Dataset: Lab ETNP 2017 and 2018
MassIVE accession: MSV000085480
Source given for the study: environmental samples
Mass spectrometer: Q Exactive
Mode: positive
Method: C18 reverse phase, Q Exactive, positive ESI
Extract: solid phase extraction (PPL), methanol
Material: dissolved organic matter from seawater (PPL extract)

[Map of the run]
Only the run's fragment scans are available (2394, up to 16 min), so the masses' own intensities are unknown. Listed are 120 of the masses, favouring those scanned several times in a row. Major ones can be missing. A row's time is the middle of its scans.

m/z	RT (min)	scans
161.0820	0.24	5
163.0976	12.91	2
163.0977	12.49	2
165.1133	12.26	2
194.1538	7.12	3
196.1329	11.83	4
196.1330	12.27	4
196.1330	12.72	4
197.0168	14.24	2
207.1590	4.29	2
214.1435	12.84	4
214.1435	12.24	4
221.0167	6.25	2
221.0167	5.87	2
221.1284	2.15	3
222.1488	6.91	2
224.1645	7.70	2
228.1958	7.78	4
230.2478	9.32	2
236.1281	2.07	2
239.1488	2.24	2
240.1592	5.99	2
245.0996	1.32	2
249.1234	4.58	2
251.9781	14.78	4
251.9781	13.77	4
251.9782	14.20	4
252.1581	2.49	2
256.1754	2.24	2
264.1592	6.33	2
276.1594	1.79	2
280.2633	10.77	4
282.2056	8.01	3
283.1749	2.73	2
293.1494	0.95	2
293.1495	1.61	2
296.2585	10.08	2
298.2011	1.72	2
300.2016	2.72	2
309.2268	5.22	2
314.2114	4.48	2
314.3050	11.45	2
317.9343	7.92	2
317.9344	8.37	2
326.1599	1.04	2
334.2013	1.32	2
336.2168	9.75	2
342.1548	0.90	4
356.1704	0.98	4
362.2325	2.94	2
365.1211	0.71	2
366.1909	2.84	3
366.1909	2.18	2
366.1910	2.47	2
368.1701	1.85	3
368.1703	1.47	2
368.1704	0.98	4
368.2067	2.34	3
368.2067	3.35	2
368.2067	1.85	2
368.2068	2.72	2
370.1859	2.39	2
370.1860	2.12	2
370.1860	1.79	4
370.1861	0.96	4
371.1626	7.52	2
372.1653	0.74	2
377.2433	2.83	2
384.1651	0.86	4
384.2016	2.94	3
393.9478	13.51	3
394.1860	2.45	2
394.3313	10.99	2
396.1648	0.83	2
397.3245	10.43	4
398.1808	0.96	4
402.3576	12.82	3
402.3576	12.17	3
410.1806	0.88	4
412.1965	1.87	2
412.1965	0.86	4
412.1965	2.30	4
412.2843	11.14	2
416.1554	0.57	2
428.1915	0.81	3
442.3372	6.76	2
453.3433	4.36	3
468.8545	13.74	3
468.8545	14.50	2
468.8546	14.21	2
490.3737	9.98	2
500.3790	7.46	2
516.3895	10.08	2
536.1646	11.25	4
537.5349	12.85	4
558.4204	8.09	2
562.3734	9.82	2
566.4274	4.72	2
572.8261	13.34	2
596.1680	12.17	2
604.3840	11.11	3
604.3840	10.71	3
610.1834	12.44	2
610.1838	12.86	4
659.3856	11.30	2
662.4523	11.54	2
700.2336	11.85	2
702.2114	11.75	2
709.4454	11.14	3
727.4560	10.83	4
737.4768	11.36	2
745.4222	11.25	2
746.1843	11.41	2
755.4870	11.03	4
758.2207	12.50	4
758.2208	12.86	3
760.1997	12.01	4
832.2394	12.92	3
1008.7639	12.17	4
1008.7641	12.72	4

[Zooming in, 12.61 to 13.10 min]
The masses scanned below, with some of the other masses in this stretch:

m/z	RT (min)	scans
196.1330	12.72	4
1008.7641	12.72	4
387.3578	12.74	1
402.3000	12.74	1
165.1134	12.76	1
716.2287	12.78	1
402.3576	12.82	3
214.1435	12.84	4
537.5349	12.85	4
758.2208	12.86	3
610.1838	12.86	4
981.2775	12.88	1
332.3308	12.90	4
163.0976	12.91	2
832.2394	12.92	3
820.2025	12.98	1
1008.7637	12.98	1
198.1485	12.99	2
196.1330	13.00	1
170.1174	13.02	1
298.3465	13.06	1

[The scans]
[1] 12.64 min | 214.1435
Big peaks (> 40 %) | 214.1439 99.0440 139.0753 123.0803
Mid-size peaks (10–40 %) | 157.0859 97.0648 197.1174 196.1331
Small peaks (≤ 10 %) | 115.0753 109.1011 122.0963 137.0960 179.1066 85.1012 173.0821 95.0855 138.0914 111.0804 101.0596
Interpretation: Fragments: 139.0753 C8H11O2+, 99.0440 C5H7O2+. Composition C11H20NO3+; not identified further.

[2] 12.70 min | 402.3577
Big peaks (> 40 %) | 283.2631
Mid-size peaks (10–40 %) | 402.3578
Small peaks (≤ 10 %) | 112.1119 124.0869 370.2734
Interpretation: Best ion formula, uncertain: C23H48NO4+.

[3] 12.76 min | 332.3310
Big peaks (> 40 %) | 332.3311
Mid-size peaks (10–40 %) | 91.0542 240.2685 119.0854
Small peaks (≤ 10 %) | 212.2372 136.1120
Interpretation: Composition C23H42N+; not identified further. Likely class: Benzene and substituted derivatives.

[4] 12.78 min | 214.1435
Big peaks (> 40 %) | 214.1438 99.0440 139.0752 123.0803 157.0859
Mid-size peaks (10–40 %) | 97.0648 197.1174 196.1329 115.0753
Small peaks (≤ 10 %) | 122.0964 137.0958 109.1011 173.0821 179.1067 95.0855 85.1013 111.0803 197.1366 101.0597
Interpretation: Composition C11H20NO3+; not identified further.

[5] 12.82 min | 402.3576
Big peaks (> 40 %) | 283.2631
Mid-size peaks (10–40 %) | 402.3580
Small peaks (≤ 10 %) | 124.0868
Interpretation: Best ion formula, uncertain: C23H48NO4+.

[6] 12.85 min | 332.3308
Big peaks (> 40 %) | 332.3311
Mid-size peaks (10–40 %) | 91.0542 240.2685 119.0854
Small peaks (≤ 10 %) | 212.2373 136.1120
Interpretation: [M]+ of C23H42N: Benzyl-dimethyl-tetradecylammonium, CCCCCCCCCCCCCC[N+](C)(C)Cc1ccccc1, or an isomer much like it. Likely class: Benzene and substituted derivatives.

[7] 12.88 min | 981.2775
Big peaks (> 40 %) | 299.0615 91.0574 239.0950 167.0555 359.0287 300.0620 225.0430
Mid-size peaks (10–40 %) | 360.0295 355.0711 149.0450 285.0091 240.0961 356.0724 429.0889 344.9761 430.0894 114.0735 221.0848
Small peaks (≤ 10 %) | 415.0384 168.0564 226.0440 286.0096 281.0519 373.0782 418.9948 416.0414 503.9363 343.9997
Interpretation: Likely siloxane background ion.

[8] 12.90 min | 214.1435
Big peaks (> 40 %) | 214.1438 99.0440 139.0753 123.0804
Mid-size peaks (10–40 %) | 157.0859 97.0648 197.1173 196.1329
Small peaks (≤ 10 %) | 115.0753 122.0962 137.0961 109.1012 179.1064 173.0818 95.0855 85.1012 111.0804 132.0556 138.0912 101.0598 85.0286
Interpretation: Composition C11H20NO3+; not identified further.

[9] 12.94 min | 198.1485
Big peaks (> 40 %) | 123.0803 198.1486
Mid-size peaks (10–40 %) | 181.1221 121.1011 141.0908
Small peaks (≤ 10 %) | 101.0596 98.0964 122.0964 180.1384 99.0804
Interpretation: Fragment formulas: 181.1221 C11H17O2+, 123.0803 C8H11O+. Composition C11H20NO2+; not identified further.

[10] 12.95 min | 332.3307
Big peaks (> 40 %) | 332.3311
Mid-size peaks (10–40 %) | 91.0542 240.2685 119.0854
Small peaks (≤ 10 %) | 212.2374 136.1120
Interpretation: Composition C23H42N+; not identified further. Likely class: Benzene and substituted derivatives.

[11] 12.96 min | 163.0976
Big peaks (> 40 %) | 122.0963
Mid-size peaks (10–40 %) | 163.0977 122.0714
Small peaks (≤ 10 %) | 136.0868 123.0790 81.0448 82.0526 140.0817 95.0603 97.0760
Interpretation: Best ion formula, uncertain: C8H11N4+. Some main peaks are unassigned, so the spectrum may be mixed.

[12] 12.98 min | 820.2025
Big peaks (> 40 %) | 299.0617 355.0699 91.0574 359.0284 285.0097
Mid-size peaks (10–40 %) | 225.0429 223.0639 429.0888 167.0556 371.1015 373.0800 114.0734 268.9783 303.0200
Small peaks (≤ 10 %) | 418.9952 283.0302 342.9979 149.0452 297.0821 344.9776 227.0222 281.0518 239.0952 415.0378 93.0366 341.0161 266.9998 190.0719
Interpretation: Likely siloxane background ion.

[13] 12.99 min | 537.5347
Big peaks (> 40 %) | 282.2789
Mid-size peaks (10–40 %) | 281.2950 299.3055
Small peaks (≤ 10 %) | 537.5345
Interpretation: Peaks explained: 282.2789 C18H36NO+, 281.2950 C18H37N2+. [M+H]+ of C34H68N2O2; probably N-[2-(hexadecanoylamino)ethyl]hexadecanamide, CCCCCCCCCCCCCCCC(=O)NCCNC(=O)CCCCCCCCCCCCCCC or a near isomer. Likely class: Fatty Acyls.

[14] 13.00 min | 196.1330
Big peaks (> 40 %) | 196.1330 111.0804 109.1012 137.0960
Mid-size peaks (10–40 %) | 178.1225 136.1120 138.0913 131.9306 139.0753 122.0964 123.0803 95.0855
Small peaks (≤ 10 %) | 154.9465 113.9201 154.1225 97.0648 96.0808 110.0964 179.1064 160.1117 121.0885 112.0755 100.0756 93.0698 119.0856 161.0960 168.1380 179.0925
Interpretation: Composition C11H18NO2+; not identified further.

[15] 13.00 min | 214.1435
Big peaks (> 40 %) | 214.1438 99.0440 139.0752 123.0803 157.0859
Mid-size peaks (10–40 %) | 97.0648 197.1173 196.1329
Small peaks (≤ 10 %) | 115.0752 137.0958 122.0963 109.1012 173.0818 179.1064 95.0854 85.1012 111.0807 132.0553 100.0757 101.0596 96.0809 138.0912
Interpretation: Composition C11H20NO3+; not identified further.

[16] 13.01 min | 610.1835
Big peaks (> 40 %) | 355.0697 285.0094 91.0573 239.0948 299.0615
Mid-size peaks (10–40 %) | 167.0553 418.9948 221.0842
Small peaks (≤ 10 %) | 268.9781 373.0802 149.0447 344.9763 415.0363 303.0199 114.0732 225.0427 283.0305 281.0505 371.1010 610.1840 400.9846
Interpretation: Likely siloxane background ion.

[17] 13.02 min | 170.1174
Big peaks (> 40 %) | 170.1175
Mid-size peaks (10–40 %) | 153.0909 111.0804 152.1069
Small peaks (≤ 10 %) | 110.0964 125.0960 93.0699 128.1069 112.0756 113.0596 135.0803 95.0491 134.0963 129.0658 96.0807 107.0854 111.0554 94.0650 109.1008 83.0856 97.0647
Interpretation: Fragment formulas: 153.0909 C9H13O2+, 152.1069 C9H14NO+, 111.0804 C7H11O+. Likely formula C9H15NO2 ([M+H]+, ion C9H16NO2+).

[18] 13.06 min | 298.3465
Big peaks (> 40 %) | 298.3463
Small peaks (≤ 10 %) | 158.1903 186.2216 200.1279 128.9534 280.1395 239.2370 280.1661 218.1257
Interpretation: Fragment formulas: 186.2216 C12H28N+, 158.1903 C10H24N+. Composition C20H44N+; not identified further.

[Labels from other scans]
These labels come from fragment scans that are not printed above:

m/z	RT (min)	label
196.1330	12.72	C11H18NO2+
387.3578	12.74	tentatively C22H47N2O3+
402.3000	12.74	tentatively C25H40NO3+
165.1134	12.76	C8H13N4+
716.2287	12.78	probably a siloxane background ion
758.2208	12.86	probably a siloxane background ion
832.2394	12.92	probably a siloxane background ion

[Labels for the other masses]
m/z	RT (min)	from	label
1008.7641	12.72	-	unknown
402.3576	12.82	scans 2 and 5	tentatively C23H48NO4+
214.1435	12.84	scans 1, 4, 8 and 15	C11H20NO3+
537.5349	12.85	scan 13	likely N-[2-(hexadecanoylamino)ethyl]hexadecanamide or an isomer, C34H68N2O2 [M+H]+, usually a lab contaminant
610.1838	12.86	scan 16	probably a siloxane background ion
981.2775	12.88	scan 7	probably a siloxane background ion
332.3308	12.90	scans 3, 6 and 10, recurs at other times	Benzyl-dimethyl-tetradecylammonium or an isomer, C23H42N [M]+, usually a lab contaminant (perhaps background, or a peak's tail)
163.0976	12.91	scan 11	tentatively C8H11N4+ (the spectrum may be mixed)
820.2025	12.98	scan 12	probably a siloxane background ion
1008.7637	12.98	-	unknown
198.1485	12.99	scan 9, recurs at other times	C11H20NO2+ (perhaps background, or a peak's tail)
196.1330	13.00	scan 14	C11H18NO2+
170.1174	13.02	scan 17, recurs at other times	probably C9H15NO2 [M+H]+ (perhaps background, or a peak's tail)
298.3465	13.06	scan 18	probably C20H44N+